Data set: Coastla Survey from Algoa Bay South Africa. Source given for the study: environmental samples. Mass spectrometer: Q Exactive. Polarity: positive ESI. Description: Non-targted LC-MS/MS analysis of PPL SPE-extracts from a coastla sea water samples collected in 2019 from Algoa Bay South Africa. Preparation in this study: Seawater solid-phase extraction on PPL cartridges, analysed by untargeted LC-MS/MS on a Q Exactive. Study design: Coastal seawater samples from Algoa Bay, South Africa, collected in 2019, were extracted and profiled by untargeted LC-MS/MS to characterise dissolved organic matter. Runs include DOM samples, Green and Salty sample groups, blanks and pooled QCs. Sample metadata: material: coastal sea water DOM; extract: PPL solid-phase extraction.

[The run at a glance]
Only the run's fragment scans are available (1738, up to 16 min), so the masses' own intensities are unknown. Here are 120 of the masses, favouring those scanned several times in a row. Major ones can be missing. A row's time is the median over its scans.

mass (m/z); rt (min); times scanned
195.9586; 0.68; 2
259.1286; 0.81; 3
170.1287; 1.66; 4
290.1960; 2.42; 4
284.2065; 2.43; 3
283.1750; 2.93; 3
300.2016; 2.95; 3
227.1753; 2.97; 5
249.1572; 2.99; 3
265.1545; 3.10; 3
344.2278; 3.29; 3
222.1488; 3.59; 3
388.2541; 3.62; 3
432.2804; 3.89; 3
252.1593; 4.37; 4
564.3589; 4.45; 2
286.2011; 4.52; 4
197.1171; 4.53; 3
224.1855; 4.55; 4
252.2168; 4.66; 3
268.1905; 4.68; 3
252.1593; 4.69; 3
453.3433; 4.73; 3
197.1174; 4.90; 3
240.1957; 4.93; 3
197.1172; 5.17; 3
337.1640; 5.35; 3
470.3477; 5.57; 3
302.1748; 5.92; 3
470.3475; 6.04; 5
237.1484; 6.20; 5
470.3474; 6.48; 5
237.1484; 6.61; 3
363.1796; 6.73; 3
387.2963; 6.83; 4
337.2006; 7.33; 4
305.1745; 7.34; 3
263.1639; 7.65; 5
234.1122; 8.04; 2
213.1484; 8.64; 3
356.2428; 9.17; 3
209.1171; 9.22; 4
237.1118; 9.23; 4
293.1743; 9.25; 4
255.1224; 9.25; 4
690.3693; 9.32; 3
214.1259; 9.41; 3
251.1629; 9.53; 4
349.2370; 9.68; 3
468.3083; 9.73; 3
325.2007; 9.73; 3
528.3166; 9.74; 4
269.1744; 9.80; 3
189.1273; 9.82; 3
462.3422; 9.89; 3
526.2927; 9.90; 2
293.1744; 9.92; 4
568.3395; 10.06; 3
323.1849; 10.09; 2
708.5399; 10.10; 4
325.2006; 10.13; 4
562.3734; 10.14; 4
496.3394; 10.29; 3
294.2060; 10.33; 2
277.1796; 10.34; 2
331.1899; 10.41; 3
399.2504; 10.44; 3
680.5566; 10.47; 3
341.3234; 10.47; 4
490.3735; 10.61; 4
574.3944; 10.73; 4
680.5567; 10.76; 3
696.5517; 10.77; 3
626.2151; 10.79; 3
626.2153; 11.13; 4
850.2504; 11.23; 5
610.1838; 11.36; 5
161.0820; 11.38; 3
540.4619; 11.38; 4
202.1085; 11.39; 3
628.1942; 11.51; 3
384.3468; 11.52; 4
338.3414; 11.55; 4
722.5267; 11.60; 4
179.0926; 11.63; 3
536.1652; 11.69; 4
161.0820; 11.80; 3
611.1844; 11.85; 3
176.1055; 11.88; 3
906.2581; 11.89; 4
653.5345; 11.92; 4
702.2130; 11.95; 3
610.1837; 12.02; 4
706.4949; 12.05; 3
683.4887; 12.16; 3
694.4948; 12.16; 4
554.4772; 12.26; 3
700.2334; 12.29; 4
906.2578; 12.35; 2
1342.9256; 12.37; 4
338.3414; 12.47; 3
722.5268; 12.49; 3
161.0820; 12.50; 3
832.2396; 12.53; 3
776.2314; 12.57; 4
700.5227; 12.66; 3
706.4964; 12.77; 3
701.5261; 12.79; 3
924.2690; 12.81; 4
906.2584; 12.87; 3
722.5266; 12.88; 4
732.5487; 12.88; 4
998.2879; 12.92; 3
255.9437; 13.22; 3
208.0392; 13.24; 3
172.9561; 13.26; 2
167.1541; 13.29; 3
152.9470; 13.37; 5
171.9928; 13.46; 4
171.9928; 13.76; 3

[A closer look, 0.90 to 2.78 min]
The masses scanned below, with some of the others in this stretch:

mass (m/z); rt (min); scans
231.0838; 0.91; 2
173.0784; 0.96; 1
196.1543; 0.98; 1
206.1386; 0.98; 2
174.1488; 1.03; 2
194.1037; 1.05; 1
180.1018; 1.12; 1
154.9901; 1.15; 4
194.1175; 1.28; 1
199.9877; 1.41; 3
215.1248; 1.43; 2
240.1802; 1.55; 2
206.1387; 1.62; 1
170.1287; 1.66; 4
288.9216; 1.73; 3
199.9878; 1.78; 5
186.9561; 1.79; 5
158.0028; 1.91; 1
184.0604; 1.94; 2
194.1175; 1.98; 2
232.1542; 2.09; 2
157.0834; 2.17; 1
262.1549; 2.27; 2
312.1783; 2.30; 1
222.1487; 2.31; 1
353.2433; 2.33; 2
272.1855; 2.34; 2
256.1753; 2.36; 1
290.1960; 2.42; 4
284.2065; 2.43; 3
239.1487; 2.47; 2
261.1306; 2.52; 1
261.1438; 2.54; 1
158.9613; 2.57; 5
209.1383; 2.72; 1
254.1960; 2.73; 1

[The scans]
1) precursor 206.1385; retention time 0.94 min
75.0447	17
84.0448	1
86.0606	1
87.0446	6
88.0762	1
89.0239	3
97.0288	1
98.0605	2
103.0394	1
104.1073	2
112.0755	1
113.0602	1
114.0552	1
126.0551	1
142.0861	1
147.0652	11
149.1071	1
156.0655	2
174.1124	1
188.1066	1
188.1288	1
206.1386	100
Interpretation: Composition C9H20NO4+; not identified further.
Peak assignments:
75.0447 = C3H7O2+
84.0448 = C4H6NO+
87.0446 = C4H7O2+
88.0762 = C4H10NO+
89.0239 = C3H5O3+
97.0288 = C5H5O2+
98.0605 = C5H8NO+
103.0394 = C4H7O3+
104.1073 = C5H14NO+
113.0602 = C6H9O2+
142.0861 = C7H12NO2+
147.0652 = C6H11O4+
174.1124 = C8H16NO3+
206.1386 = C9H20NO4+ precursor

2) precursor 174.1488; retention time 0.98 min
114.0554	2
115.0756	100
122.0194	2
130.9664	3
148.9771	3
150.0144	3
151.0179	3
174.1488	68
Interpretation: Composition C9H20NO2+; not identified further.
Peak assignments:
115.0756 = C6H11O2+
174.1488 = C9H20NO2+ precursor
Possible structures for C9H20NO2 [M]+ (probability):
[(2R)-2-hydroxy-4-oxohexyl]-trimethylazanium, CCC(=O)CC(O)C[N+](C)(C)C, p=17%
Butyrylcholine, CCCC(=O)OCC[N+](C)(C)C, p=5%
something else, p=78%

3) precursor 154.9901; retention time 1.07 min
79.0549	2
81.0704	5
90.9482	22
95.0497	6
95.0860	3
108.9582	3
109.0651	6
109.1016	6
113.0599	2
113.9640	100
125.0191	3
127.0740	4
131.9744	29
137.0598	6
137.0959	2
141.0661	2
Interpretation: Probably not a sample metabolite as such: iron adduct ion, FeC4H7N2O+.

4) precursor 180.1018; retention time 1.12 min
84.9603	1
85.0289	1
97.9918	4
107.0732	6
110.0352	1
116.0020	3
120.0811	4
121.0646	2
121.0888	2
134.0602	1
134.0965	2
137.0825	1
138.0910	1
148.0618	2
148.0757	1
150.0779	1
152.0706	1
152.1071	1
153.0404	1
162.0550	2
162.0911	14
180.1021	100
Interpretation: Ion C10H14NO2+, likely [M+H]+ of C10H13NO2; structure open.
Peak assignments:
85.0289 = C4H5O2+
107.0732 = C7H9N+•
120.0811 = C8H10N+
121.0646 = C8H9O+
121.0888 = C8H11N+•
134.0602 = C8H8NO+
134.0965 = C9H12N+
138.0910 = C8H12NO+
148.0757 = C9H10NO+
152.0706 = C8H10NO2+
152.1071 = C9H14NO+
162.0911 = C10H12NO+
180.1021 = C10H14NO2+ precursor
Possible structures for C10H13NO2 [M+H]+ (probability):
fusaric acid, CCCCc1ccc(C(=O)O)nc1, p=19%
3-(5-ethyl-2-pyridinyl)propanoic acid, CCc1ccc(CCC(=O)O)nc1, p=4%
something else, p=77%

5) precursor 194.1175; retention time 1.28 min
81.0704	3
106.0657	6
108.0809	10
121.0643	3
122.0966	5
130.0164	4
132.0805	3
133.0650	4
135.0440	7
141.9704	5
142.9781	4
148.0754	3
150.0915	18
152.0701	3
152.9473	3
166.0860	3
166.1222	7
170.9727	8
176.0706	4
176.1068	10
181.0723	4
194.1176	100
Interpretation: Composition C11H16NO2+; not identified further.
Peak assignments:
81.0704 = C6H9+
106.0657 = C7H8N+
108.0809 = C7H10N+
121.0643 = C8H9O+
122.0966 = C8H12N+
132.0805 = C9H10N+
133.0650 = C9H9O+
135.0440 = C8H7O2+
148.0754 = C9H10NO+
150.0915 = C9H12NO+
166.0860 = C9H12NO2+
166.1222 = C10H16NO+
176.1068 = C11H14NO+
194.1176 = C11H16NO2+ precursor

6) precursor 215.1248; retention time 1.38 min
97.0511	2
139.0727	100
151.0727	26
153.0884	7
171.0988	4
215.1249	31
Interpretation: Tentatively 2-N,4-N-bis(methoxymethyl)-1,3,5-triazine-2,4,6-triamine, COCNc1nc(N)nc(NCOC)n1 or a related isomer (C7H14N6O2, [M+H]+).

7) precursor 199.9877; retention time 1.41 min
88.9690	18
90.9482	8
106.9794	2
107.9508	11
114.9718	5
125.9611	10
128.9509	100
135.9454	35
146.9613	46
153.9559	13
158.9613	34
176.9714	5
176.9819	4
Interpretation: Likely inorganic or metal-containing ion.

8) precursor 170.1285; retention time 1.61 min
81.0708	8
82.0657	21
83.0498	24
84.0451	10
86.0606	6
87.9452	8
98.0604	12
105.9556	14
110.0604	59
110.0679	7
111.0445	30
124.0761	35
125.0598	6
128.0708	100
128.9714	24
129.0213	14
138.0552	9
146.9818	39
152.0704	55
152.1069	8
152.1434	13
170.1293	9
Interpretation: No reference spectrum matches. Formula: undetermined. Fragments with one fitting formula: 124.0761 C7H10NO+, 110.0604 C6H8NO+, 98.0604 C5H8NO+, 86.0606 C4H8NO+, 84.0451 C4H6NO+, 83.0498 C5H7O+, 82.0657 C5H8N+, 81.0708 C6H9+.

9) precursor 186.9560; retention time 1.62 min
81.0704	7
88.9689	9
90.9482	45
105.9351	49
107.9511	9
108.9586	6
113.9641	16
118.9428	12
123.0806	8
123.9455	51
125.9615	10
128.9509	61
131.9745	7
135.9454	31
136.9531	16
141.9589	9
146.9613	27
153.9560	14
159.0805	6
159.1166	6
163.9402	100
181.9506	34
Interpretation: Likely inorganic or metal-containing ion.

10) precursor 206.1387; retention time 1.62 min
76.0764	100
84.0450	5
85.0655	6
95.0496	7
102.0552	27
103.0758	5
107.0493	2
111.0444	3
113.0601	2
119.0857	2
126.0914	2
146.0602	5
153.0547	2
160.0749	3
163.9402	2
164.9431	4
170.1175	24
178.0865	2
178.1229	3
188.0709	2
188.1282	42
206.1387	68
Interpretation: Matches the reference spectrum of Dexpanthenol. Formula C9H19NO4, ion [M+H]+, structure CC(C)(CO)C(O)C(=O)NCCCO. Compound class: Lipids and lipid-like molecules > Fatty Acyls.
Peak assignments:
76.0764 = C3H10NO+
84.0450 = C4H6NO+
85.0655 = C5H9O+
95.0496 = C6H7O+
102.0552 = C4H8NO2+
103.0758 = C5H11O2+
113.0601 = C6H9O2+
170.1175 = C9H16NO2+
188.1282 = C9H18NO3+
206.1387 = C9H20NO4+ precursor

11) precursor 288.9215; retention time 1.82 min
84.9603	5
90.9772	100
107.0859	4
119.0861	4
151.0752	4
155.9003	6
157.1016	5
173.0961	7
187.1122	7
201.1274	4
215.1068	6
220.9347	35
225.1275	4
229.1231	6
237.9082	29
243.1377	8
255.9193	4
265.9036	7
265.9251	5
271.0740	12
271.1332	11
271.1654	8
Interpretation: Likely inorganic or metal-containing ion. A better scan would help confirm this.

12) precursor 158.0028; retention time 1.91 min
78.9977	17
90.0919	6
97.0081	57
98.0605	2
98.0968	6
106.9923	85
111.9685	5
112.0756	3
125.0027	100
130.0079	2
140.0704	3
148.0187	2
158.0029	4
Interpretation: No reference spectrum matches. Formula: undetermined.

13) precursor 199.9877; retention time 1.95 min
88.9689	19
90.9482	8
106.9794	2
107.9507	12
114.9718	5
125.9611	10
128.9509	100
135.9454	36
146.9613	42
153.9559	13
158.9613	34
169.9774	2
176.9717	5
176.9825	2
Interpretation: Likely inorganic or metal-containing ion.

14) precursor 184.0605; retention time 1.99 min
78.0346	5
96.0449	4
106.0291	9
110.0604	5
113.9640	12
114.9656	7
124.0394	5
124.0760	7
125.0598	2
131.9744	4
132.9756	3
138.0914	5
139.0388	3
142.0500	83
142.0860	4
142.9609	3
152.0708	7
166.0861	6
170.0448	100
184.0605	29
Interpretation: Ion C8H10NO4+, likely [M+H]+ of C8H9NO4; structure open. Likely class: Pyridines and derivatives.
Peak assignments:
78.0346 = C5H4N+
106.0291 = C6H4NO+
110.0604 = C6H8NO+
124.0394 = C6H6NO2+
142.0500 = C6H8NO3+
170.0448 = C7H8NO4+
184.0605 = C8H10NO4+ precursor
Possible structures for C8H9NO4 [M+H]+ (probability):
methyl 5-(dihydroxymethyl)pyridine-2-carboxylate, COC(=O)c1ccc(C(O)O)cn1, p=16%
something else, p=84%

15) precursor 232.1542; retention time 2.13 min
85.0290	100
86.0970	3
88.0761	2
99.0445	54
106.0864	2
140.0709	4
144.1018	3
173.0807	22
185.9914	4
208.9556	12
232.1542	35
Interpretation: Fragments are those of a acylcarnitine. Mass fits CAR 4:0, C11H21NO4, as [M+H]+. The spectrum gives chain length, not branching or attachment site.
Peak assignments:
85.0290 = C4H5O2+
99.0445 = C5H7O2+
173.0807 = C8H13O4+
232.1542 = C11H22NO4+ precursor

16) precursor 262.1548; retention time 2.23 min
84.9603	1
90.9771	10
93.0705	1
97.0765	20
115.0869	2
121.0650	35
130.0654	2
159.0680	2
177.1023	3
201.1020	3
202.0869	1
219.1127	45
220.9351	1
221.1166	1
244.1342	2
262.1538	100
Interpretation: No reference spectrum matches. Formula candidates: C14H20N3O2+, score 0.63. Assuming C14H20N3O2+: assigned product ions: 219.1127 C12H15N2O2+, 201.1020 C12H13N2O+, 177.1023 C10H13N2O+, 130.0654 C9H8N+, 121.0650 C8H9O+, 115.0869 C5H11N2O+, 97.0765 C5H9N2+.

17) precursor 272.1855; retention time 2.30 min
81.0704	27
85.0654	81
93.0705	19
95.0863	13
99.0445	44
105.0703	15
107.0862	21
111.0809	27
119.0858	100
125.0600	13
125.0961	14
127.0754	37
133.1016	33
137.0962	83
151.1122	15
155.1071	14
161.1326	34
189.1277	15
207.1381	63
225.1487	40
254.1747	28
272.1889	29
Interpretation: Ion formula probably C14H26NO4+.
Peak assignments:
81.0704 = C6H9+
85.0654 = C5H9O+
93.0705 = C7H9+
95.0863 = C7H11+
99.0445 = C5H7O2+
105.0703 = C8H9+
107.0862 = C8H11+
111.0809 = C7H11O+
119.0858 = C9H11+
125.0600 = C7H9O2+
125.0961 = C8H13O+
127.0754 = C7H11O2+
133.1016 = C10H13+
137.0962 = C9H13O+
151.1122 = C10H15O+
155.1071 = C9H15O2+
161.1326 = C12H17+
189.1277 = C13H17O+
207.1381 = C13H19O2+
225.1487 = C13H21O3+
272.1889 = C14H26NO4+ precursor

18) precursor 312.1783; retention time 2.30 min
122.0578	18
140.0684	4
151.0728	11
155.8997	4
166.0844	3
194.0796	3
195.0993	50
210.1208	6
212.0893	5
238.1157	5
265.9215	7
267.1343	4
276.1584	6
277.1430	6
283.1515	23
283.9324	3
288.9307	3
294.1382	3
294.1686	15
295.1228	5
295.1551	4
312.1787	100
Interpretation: Ion formula probably C14H27NNaO5+.
Peak assignments:
122.0578 = C5H9NNaO+
140.0684 = C5H11NNaO2+
151.0728 = C7H12NaO2+
166.0844 = C7H13NNaO2+
194.0796 = C8H13NNaO3+
195.0993 = C9H16NaO3+
212.0893 = C8H15NNaO4+
283.1515 = C13H24NaO5+
294.1686 = C14H25NNaO4+
312.1787 = C14H27NNaO5+ precursor

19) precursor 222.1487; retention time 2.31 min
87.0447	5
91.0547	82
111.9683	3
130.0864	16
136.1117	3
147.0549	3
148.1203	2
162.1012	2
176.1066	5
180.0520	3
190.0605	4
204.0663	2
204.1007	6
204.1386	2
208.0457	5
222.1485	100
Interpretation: Composition C13H20NO2+; not identified further. A better scan would help confirm this.
Peak assignments:
87.0447 = C4H7O2+
91.0547 = C7H7+
130.0864 = C6H12NO2+
136.1117 = C9H14N+
176.1066 = C11H14NO+
222.1485 = C13H20NO2+ precursor

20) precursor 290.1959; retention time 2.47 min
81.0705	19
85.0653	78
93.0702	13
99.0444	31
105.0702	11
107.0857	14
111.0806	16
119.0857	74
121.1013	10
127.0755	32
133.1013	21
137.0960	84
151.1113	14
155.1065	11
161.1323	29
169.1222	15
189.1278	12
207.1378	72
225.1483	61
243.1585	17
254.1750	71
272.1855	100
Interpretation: Composition C14H28NO5+; not identified further.
Peak assignments:
81.0705 = C6H9+
85.0653 = C5H9O+
93.0702 = C7H9+
99.0444 = C5H7O2+
105.0702 = C8H9+
107.0857 = C8H11+
111.0806 = C7H11O+
119.0857 = C9H11+
121.1013 = C9H13+
127.0755 = C7H11O2+
133.1013 = C10H13+
137.0960 = C9H13O+
151.1113 = C10H15O+
155.1065 = C9H15O2+
161.1323 = C12H17+
169.1222 = C10H17O2+
189.1278 = C13H17O+
207.1378 = C13H19O2+
225.1483 = C13H21O3+
254.1750 = C14H24NO3+
272.1855 = C14H26NO4+

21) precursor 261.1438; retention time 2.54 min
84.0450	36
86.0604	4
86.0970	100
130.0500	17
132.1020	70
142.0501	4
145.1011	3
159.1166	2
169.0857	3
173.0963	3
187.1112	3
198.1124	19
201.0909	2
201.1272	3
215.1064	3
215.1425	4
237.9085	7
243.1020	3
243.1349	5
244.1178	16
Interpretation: [M+H]+ of gamma-Glutamylleucine (C11H20N2O5); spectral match. CC(C)CC(N=C(O)CCC(N)C(=O)O)C(=O)O Stereochemistry is not determined. Class: Organic acids and derivatives > Carboxylic acids and derivatives.
Peak assignments:
84.0450 = C4H6NO+
86.0604 = C4H8NO+
86.0970 = C5H12N+
130.0500 = C5H8NO3+
132.1020 = C6H14NO2+
142.0501 = C6H8NO3+
169.0857 = C9H13O3+
198.1124 = C10H16NO3+
243.1349 = C11H19N2O4+
244.1178 = C11H18NO5+

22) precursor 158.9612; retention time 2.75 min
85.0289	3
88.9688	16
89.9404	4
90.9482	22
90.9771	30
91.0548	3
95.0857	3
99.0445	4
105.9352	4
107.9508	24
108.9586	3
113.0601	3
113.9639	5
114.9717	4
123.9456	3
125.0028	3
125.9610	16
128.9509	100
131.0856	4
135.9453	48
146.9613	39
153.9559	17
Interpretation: Likely inorganic or metal-containing ion.

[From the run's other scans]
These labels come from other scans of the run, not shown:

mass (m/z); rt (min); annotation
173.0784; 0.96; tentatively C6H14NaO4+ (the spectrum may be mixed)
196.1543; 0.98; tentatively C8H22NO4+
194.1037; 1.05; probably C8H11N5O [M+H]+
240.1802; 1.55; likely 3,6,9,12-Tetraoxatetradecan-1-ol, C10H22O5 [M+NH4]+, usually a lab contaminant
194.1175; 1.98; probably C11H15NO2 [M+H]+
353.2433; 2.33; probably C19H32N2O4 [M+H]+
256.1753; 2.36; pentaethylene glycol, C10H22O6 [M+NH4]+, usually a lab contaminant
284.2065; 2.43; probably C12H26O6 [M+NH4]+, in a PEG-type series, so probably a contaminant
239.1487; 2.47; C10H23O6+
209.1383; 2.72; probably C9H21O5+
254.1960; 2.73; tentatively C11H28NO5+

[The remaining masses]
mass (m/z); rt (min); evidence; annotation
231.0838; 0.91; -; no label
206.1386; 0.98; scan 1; C9H20NO4+
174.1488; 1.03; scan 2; C9H20NO2+
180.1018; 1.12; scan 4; probably C10H13NO2 [M+H]+
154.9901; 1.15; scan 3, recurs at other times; probably an iron adduct ion (perhaps background, or a peak's tail)
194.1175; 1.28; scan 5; C11H16NO2+
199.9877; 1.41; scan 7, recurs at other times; probably an inorganic or metal-containing ion (perhaps background, or a peak's tail)
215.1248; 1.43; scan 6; tentatively 2-N,4-N-bis(methoxymethyl)-1,3,5-triazine-2,4,6-triamine or an isomer, C7H14N6O2 [M+H]+, usually a lab contaminant
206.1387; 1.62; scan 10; putatively Dexpanthenol, C9H19NO4 [M+H]+
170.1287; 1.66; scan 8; no label
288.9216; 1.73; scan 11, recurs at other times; probably an inorganic or metal-containing ion (perhaps background, or a peak's tail)
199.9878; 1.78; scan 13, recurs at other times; probably an inorganic or metal-containing ion (perhaps background, or a peak's tail)
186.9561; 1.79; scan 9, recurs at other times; probably an inorganic or metal-containing ion (perhaps background, or a peak's tail)
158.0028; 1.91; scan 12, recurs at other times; no label (perhaps background, or a peak's tail)
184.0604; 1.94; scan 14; probably C8H9NO4 [M+H]+
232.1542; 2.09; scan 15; CAR 4:0, C11H21NO4 [M+H]+
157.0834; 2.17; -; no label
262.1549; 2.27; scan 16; no label
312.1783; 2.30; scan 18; tentatively C14H27NNaO5+
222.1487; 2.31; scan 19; probably C13H20NO2+
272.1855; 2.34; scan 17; tentatively C14H26NO4+
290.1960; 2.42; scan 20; C14H28NO5+
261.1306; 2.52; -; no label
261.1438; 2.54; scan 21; putatively gamma-Glutamylleucine or an isomer, C11H20N2O5 [M+H]+
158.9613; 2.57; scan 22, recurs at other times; probably an inorganic or metal-containing ion (perhaps background, or a peak's tail)